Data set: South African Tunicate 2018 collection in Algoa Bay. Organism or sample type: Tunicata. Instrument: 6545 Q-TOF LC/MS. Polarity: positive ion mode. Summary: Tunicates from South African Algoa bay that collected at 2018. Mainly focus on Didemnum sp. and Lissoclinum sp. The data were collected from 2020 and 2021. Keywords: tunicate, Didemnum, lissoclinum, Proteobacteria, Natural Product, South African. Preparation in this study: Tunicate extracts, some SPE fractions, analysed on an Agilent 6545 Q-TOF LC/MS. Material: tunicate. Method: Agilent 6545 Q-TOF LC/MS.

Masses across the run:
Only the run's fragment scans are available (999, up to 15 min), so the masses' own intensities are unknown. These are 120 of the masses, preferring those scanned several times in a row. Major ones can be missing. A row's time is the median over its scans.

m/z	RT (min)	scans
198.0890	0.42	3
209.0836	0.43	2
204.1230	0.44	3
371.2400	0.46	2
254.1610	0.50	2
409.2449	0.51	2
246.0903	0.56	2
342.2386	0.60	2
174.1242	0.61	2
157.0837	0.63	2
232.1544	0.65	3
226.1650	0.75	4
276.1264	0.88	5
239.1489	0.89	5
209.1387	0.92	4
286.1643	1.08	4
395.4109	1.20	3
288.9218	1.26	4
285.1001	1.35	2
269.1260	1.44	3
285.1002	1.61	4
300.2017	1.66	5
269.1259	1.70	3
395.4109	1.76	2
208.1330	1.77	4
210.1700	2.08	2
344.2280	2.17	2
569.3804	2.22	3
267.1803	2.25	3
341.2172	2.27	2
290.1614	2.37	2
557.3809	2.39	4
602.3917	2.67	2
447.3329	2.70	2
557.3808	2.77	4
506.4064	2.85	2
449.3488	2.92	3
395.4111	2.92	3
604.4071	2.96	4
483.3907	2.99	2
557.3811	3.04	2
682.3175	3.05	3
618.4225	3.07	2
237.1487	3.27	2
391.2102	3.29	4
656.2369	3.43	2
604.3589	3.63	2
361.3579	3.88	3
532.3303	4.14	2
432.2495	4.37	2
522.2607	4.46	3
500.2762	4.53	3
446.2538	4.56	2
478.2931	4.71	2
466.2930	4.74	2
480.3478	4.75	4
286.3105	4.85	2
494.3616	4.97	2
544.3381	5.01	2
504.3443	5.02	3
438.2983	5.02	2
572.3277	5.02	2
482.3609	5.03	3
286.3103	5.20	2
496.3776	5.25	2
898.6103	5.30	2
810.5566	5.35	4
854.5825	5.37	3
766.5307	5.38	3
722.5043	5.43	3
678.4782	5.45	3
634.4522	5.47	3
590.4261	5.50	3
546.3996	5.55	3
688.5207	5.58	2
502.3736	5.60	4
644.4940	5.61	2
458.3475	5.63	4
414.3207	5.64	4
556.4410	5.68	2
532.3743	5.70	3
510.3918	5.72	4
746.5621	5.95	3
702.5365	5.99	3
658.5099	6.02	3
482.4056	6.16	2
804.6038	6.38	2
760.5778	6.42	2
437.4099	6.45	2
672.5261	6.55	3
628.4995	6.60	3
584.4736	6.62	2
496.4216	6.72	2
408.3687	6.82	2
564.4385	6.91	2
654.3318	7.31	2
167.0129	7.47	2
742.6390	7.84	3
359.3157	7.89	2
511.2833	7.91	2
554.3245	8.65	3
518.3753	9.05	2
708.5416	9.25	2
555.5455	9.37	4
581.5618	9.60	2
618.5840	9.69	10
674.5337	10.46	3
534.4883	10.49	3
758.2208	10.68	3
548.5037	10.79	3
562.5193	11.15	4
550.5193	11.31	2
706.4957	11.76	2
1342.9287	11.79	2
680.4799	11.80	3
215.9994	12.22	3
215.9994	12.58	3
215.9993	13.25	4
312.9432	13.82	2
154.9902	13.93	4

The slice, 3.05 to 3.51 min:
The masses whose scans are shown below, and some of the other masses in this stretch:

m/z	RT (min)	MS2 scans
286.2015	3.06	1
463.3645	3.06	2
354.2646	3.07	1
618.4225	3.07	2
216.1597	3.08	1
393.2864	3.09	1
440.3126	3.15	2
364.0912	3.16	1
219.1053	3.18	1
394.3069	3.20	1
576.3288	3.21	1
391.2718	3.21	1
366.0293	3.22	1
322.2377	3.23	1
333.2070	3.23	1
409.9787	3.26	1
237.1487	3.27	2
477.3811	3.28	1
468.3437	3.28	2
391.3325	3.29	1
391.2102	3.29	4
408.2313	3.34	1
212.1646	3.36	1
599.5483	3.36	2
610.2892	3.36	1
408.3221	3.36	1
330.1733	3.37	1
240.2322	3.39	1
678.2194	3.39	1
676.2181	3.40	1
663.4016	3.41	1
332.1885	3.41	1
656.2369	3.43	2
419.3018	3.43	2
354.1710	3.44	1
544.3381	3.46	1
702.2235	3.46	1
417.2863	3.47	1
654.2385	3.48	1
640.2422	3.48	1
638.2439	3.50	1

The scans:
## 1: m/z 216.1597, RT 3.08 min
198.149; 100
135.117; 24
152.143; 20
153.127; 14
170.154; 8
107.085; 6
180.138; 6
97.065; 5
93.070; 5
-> C11H22NO3+; most likely C11H21NO3 as [M+H]+. No structure assigned.
Peak formulas, by exact mass: 93.070 C7H9+; 97.065 C6H9O+; 107.085 C8H11+; 135.117 C10H15+; 152.143 C10H18N+ (loss of CH2O2 + H2O); 153.127 C10H17O+ (loss of CH5NO2); 170.154 C10H20NO+ (loss of CH2O2); 180.138 C11H18NO+ (loss of 2 H2O); 198.149 C11H20NO2+ (loss of H2O)
Possible structures for C11H21NO3 [M+H]+ (probability): 11-amino-11-oxoundecanoic acid, NC(=O)CCCCCCCCCC(=O)O (in silico), p=19%; 11-amino-2-oxoundecanoic acid, NCCCCCCCCCC(=O)C(=O)O, p=3%; none of these, p=78%

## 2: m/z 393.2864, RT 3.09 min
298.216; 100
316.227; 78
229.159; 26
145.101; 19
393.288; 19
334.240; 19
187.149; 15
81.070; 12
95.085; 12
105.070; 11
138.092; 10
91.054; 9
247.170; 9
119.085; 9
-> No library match. Candidate ion formulas, none certain: C21H37N4O3+ 0.41. By mass alone: 145.101 C11H13+, 138.092 C8H12NO+, 119.085 C9H11+, 105.070 C8H9+, 95.085 C7H11+, 91.054 C7H7+, 81.070 C6H9+.

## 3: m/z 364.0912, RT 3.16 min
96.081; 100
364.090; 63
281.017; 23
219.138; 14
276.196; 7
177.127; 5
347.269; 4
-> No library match. Candidate ion formulas, none certain: C18H23BrNO2+ 0.20; C12H19N3O8P+ 0.12. By mass alone: 96.081 C6H10N+.

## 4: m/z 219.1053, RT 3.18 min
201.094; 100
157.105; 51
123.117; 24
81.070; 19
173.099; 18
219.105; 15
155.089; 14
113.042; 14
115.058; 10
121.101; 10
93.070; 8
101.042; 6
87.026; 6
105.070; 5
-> C10H19O3S+; most likely C10H18O3S as [M+H]+. No structure assigned.
Peak formulas, by exact mass: 81.070 C6H9+; 87.026 C4H7S+; 93.070 C7H9+; 101.042 C5H9S+; 105.070 C8H9+; 113.042 C6H9S+; 115.058 C6H11S+; 121.101 C9H13+; 123.117 C9H15+ (loss of CH4O3S); 155.089 C9H15S+ (loss of CH2O2 + H2O); 157.105 C9H17S+ (loss of CH2O3); 173.099 C9H17OS+ (loss of CH2O2); 201.094 C10H17O2S+ (loss of H2O); 219.105 C10H19O3S+ (precursor)

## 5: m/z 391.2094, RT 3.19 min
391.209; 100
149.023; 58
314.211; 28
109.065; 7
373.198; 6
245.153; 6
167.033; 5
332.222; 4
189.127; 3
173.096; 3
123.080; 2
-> Tentative composition C20H32NaO6+.
Peak formulas, by exact mass: 109.065 C7H9O+; 123.080 C8H11O+; 149.023 C8H5O3+; 167.033 C8H7O4+; 173.096 C12H13O+; 189.127 C13H17O+; 245.153 C16H21O2+; 373.198 C20H30NaO5+ (loss of H2O); 391.209 C20H32NaO6+ (precursor)

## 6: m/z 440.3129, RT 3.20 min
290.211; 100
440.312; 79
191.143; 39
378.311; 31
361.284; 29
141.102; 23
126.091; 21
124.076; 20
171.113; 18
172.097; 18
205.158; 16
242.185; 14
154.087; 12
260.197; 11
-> Tentative composition C23H42N3O5+.
Peak formulas, by exact mass: 124.076 C7H10NO+; 126.091 C7H12NO+; 141.102 C7H13N2O+; 154.087 C8H12NO2+; 171.113 C8H15N2O2+; 172.097 C8H14NO3+; 191.143 C13H19O+; 205.158 C14H21O+; 260.197 C12H26N3O3+; 290.211 C18H28NO2+; 361.284 C22H37N2O2+ (loss of CH5NO3); 378.311 C22H40N3O2+ (loss of CH2O3); 440.312 C23H42N3O5+ (precursor)

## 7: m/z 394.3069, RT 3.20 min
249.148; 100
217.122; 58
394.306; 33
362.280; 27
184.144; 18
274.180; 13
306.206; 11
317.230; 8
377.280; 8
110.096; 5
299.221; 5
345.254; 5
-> C22H40N3O3+; most likely C22H39N3O3 as [M+H]+. No structure assigned.
Peak formulas, by exact mass: 110.096 C7H12N+; 184.144 C9H18N3O+; 249.148 C15H21O3+; 306.206 C18H28NO3+ (loss of C4H12N2); 345.254 C21H33N2O2+; 362.280 C21H36N3O2+ (loss of CH4O); 377.280 C22H37N2O3+ (loss of NH3); 394.306 C22H40N3O3+ (precursor)

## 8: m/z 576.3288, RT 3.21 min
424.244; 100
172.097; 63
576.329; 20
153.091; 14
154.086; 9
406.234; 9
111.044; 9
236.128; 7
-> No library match. Candidate ion formulas, none certain: C30H46N3O8+ 0.34; C28H51NO9P+ 0.26. By mass alone: 172.097 C8H14NO3+, 154.086 C8H12NO2+, 111.044 C6H7O2+.

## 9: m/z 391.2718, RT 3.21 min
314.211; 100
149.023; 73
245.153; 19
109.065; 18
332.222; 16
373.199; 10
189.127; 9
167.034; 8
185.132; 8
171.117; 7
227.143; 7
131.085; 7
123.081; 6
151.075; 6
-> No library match. No formula scored well. By mass alone: 171.117 C13H15+, 131.085 C10H11+, 123.081 C8H11O+, 109.065 C7H9O+.

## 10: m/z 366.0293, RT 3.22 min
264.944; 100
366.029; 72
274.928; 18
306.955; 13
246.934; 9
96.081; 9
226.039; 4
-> Reads as inorganic or metal-containing ion.

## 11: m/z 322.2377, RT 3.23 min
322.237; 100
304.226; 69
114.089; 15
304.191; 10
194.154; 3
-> C19H32NO3+; most likely C19H31NO3 as [M+H]+. No structure assigned.
Peak formulas, by exact mass: 194.154 C12H20NO+; 304.226 C19H30NO2+ (loss of H2O); 322.237 C19H32NO3+ (precursor)

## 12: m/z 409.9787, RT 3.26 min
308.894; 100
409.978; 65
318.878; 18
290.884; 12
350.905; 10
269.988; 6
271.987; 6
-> Reads as inorganic or metal-containing ion.

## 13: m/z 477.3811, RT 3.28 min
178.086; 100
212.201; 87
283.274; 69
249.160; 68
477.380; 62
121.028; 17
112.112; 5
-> C27H49N4O3+; most likely C27H48N4O3 as [M+H]+. No structure assigned. Class: Benzene and substituted derivatives.
Peak formulas, by exact mass: 112.112 C7H14N+; 121.028 C7H5O2+; 178.086 C10H12NO2+; 212.201 C13H26NO+; 249.160 C14H21N2O2+; 283.274 C17H35N2O+; 477.380 C27H49N4O3+ (precursor)
Possible structures for C27H48N4O3 [M+H]+ (probability): CCCCCCCCCC(=O)NCCCNCCCCNCCCNC(=O)c1ccc(O)cc1 (in silico), p=22%; none of these, p=78%

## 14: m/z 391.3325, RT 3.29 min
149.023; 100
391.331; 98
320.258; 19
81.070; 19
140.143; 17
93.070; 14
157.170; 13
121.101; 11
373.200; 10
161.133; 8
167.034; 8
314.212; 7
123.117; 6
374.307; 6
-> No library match. No formula scored well. By mass alone: 161.133 C12H17+, 157.170 C9H21N2+, 140.143 C9H18N+, 123.117 C9H15+, 121.101 C9H13+, 93.070 C7H9+, 81.070 C6H9+.

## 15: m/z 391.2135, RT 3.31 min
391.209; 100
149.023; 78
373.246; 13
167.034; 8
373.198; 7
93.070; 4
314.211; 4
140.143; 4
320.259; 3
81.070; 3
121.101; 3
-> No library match. No formula scored well. By mass alone: 140.143 C9H18N+, 93.070 C7H9+.

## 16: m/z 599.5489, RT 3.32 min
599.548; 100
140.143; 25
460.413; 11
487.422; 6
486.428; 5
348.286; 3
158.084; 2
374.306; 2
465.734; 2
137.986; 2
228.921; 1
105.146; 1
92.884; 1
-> C35H67N8+; most likely C35H66N8 as [M+H]+. No structure assigned. Class: Organonitrogen compounds.
Peak formulas, by exact mass: 140.143 C9H18N+; 348.286 C18H34N7+; 460.413 C26H50N7+; 486.428 C28H52N7+; 487.422 C27H51N8+; 599.548 C35H67N8+ (precursor)
Possible structures for C35H66N8 [M+H]+ (probability): CC(C)(C)CC(C)(C)Nc1nc2nc(n1)N(C1CC(C)(C)NC(C)(C)C1)CCCCCCN2C1CC(C)(C)NC(C)(C)C1, p=25%; Cc1nc(NC2CCCCC2)nc(N(CCCCCCN(C)C2CC(C)(C)NC(C)(C)C2)C2CC(C)(C)NC(C)(C)C2)n1, p=6%; none of these, p=69%

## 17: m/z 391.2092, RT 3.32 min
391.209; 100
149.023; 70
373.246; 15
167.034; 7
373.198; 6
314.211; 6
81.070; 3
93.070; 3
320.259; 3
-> Tentative composition C20H32NaO6+.
Peak formulas, by exact mass: 81.070 C6H9+; 93.070 C7H9+; 149.023 C8H5O3+; 167.034 C8H7O4+; 373.198 C20H30NaO5+ (loss of H2O); 391.209 C20H32NaO6+ (precursor)

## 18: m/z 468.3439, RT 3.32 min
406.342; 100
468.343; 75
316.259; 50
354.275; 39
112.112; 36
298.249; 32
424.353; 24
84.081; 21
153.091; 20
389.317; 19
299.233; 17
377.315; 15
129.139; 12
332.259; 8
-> C25H46N3O5+; most likely C25H45N3O5 as [M+H]+. No structure assigned.
Peak formulas, by exact mass: 84.081 C5H10N+; 112.112 C7H14N+; 129.139 C7H17N2+; 153.091 C9H13O2+; 298.249 C16H32N3O2+; 299.233 C16H31N2O3+; 316.259 C16H34N3O3+; 332.259 C21H34NO2+; 354.275 C19H36N3O3+; 377.315 C23H41N2O2+ (loss of C2H5NO3); 389.317 C24H41N2O2+ (loss of CH5NO3); 406.342 C24H44N3O2+ (loss of CH2O3); 424.353 C24H46N3O3+ (loss of CO2); 468.343 C25H46N3O5+ (precursor)

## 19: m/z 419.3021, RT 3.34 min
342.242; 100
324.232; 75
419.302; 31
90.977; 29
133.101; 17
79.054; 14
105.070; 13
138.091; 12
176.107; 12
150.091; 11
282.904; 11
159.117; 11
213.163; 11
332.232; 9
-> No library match. Candidate ion formulas, none certain: C23H39N4O3+ 0.31. By mass alone: 159.117 C12H15+, 150.091 C9H12NO+, 138.091 C8H12NO+, 133.101 C10H13+, 105.070 C8H9+, 79.054 C6H7+.

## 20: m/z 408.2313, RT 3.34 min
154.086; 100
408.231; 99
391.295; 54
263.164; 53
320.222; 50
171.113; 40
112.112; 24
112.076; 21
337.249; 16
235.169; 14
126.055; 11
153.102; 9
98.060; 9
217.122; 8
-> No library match. No formula scored well. By mass alone: 171.113 C8H15N2O2+, 154.086 C8H12NO2+, 153.102 C8H13N2O+, 126.055 C6H8NO2+, 112.112 C7H14N+, 112.076 C6H10NO+, 98.060 C5H8NO+.

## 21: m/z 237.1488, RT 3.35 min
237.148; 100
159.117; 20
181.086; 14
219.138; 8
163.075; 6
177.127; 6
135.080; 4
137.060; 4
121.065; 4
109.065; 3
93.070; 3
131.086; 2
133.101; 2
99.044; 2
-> The ion is C14H21O3+.
Peak formulas, by exact mass: 93.070 C7H9+; 99.044 C5H7O2+; 109.065 C7H9O+; 121.065 C8H9O+; 131.086 C10H11+; 133.101 C10H13+; 135.080 C9H11O+; 137.060 C8H9O2+; 159.117 C12H15+ (loss of C2H6O3); 163.075 C10H11O2+ (loss of C4H10O); 177.127 C12H17O+ (loss of C2H4O2); 181.086 C10H13O3+ (loss of C4H8); 219.138 C14H19O2+ (loss of H2O); 237.148 C14H21O3+ (precursor)

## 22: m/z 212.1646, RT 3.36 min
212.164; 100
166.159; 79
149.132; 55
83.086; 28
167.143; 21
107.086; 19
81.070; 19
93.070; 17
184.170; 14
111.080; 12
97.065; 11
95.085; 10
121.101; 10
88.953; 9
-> The ion is C12H22NO2+.
Peak formulas, by exact mass: 81.070 C6H9+; 83.086 C6H11+; 93.070 C7H9+; 95.085 C7H11+; 97.065 C6H9O+; 107.086 C8H11+; 111.080 C7H11O+; 121.101 C9H13+ (loss of C3H9NO2); 149.132 C11H17+ (loss of CH5NO2); 166.159 C11H20N+ (loss of CH2O2); 167.143 C11H19O+ (loss of CH3NO); 184.170 C11H22NO+ (loss of CO); 212.164 C12H22NO2+ (precursor)

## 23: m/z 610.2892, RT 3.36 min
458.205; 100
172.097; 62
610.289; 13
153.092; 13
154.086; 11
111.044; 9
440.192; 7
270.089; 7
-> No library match. No formula scored well. By mass alone: 172.097 C8H14NO3+, 154.086 C8H12NO2+, 153.092 C9H13O2+, 111.044 C6H7O2+.

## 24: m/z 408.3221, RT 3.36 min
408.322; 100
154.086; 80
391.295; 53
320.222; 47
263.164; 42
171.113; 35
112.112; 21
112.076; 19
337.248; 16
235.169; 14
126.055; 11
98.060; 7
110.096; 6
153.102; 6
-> C23H42N3O3+; most likely C23H41N3O3 as [M+H]+. No structure assigned.
Peak formulas, by exact mass: 98.060 C5H8NO+; 110.096 C7H12N+; 112.076 C6H10NO+; 112.112 C7H14N+; 126.055 C6H8NO2+; 153.102 C8H13N2O+; 154.086 C8H12NO2+; 171.113 C8H15N2O2+; 235.169 C15H23O2+; 263.164 C16H23O3+; 320.222 C19H30NO3+ (loss of C4H12N2); 337.248 C19H33N2O3+ (loss of C4H9N); 391.295 C23H39N2O3+ (loss of NH3); 408.322 C23H42N3O3+ (precursor)

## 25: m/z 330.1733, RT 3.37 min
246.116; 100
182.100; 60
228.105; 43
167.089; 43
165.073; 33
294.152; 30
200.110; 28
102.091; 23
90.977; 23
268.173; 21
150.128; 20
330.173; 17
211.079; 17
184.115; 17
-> C16H28NO4S+; most likely C16H27NO4S as [M+H]+. No structure assigned. Class: Carboxylic acids and derivatives.
Peak formulas, by exact mass: 102.091 C5H12NO+; 150.128 C10H16N+; 165.073 C10H13S+; 167.089 C10H15S+; 182.100 C10H16NS+; 184.115 C10H18NS+; 200.110 C10H18NOS+; 211.079 C11H15O2S+; 228.105 C11H18NO2S+; 246.116 C11H20NO3S+ (loss of C5H8O); 268.173 C15H26NOS+ (loss of CH2O3); 294.152 C16H24NO2S+ (loss of 2 H2O); 330.173 C16H28NO4S+ (precursor)

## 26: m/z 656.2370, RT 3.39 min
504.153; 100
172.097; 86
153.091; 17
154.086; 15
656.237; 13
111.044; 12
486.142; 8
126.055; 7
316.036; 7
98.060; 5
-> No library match. No formula scored well. By mass alone: 172.097 C8H14NO3+, 154.086 C8H12NO2+, 126.055 C6H8NO2+, 111.044 C6H7O2+.

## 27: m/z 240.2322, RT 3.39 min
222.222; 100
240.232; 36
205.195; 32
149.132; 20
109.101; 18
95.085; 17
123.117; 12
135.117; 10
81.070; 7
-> The ion is C15H30NO+.
Peak formulas, by exact mass: 81.070 C6H9+; 95.085 C7H11+; 109.101 C8H13+; 123.117 C9H15+; 205.195 C15H25+ (loss of H2O + NH3); 222.222 C15H28N+ (loss of H2O); 240.232 C15H30NO+ (precursor)

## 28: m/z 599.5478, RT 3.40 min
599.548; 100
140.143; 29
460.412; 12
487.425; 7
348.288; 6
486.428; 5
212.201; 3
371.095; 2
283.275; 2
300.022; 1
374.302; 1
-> C35H67N8+; most likely C35H66N8 as [M+H]+. No structure assigned. Class: Organonitrogen compounds.
Peak formulas, by exact mass: 140.143 C9H18N+; 348.288 C18H34N7+; 374.302 C20H36N7+; 460.412 C26H50N7+; 486.428 C28H52N7+; 487.425 C27H51N8+; 599.548 C35H67N8+ (precursor)
Possible structures for C35H66N8 [M+H]+ (probability): CC(C)(C)CC(C)(C)Nc1nc2nc(n1)N(C1CC(C)(C)NC(C)(C)C1)CCCCCCN2C1CC(C)(C)NC(C)(C)C1, p=25%; Cc1nc(NC2CCCCC2)nc(N(CCCCCCN(C)C2CC(C)(C)NC(C)(C)C2)C2CC(C)(C)NC(C)(C)C2)n1, p=6%; none of these, p=69%

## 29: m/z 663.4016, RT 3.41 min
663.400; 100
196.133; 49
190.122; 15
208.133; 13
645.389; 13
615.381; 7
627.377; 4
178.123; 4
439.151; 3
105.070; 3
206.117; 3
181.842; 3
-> Tentative composition C39H55N2O7+.
Peak formulas, by exact mass: 105.070 C8H9+; 178.123 C11H16NO+; 190.122 C12H16NO+; 196.133 C11H18NO2+; 206.117 C12H16NO2+; 208.133 C12H18NO2+; 439.151 C23H23N2O7+; 615.381 C38H51N2O5+ (loss of CH4O2); 627.377 C39H51N2O5+ (loss of 2 H2O); 645.389 C39H53N2O6+ (loss of H2O); 663.400 C39H55N2O7+ (precursor)

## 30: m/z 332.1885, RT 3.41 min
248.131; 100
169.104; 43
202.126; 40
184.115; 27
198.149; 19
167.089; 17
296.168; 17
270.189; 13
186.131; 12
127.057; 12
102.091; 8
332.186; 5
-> C16H30NO4S+; most likely C16H29NO4S as [M+H]+. No structure assigned.
Peak formulas, by exact mass: 102.091 C5H12NO+; 127.057 C7H11S+; 167.089 C10H15S+; 169.104 C10H17S+; 184.115 C10H18NS+; 186.131 C10H20NS+; 198.149 C11H20NO2+; 202.126 C10H20NOS+; 248.131 C11H22NO3S+ (loss of C5H8O); 270.189 C15H28NOS+ (loss of CH2O3); 296.168 C16H26NO2S+ (loss of 2 H2O); 332.186 C16H30NO4S+ (precursor)

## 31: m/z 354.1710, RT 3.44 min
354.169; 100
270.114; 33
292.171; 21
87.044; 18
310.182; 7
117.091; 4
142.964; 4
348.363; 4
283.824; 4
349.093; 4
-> Comes out with scan 30, and the two masses fit one molecule, C16H29NO4S, as [M+H]+ there and [M+Na]+ here. That would make the ion C16H29NNaO4S+.
Peak formulas, by exact mass: 87.044 C4H7O2+; 117.091 C6H13O2+; 270.114 C11H21NNaO3S+ (loss of C5H8O); 292.171 C15H27NNaOS+ (loss of CH2O3); 310.182 C15H29NNaO2S+ (loss of CO2); 354.169 C16H29NNaO4S+ (precursor)

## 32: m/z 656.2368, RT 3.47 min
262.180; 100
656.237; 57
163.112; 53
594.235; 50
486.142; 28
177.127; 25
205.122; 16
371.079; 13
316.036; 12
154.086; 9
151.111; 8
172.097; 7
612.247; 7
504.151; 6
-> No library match. No formula scored well. By mass alone: 172.097 C8H14NO3+, 163.112 C11H15O+, 154.086 C8H12NO2+, 151.111 C10H15O+.

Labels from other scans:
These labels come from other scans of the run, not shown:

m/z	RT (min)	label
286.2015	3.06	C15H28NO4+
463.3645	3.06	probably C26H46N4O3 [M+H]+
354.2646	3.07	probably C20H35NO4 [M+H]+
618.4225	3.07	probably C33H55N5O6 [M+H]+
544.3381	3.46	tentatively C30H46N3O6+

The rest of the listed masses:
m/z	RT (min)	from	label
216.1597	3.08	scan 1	probably C11H21NO3 [M+H]+
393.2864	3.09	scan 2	unknown
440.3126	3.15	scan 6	tentatively C23H42N3O5+
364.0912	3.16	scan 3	unknown
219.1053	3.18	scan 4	probably C10H18O3S [M+H]+
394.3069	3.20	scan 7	probably C22H39N3O3 [M+H]+
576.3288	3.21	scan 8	unknown
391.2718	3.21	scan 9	unknown
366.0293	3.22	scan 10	probably an inorganic or metal-containing ion
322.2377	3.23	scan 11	probably C19H31NO3 [M+H]+
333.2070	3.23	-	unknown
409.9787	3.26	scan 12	probably an inorganic or metal-containing ion
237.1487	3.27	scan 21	C14H21O3+
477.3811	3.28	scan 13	probably C27H48N4O3 [M+H]+
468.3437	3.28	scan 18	probably C25H45N3O5 [M+H]+
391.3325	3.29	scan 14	unknown
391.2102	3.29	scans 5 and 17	tentatively C20H32NaO6+
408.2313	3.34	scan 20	unknown
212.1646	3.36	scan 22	C12H22NO2+
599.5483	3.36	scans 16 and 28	probably C35H66N8 [M+H]+
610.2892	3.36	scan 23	unknown
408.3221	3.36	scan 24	probably C23H41N3O3 [M+H]+
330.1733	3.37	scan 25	probably C16H27NO4S [M+H]+
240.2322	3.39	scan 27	C15H30NO+
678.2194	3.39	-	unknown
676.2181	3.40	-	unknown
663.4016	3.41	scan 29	tentatively C39H55N2O7+
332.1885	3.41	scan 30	probably C16H29NO4S [M+H]+
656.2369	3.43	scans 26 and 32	unknown
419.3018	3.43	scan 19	unknown
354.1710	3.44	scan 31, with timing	probably [M+Na]+ of the molecule that gives 332.1885 (C16H29NO4S)
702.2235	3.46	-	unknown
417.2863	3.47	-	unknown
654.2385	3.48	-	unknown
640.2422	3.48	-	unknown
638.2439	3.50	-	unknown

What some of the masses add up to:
- At 3.41 min, 2 masses probably come from one molecule, C16H29NO4S: 332.1885 [M+H]+ and 354.1710 [M+Na]+.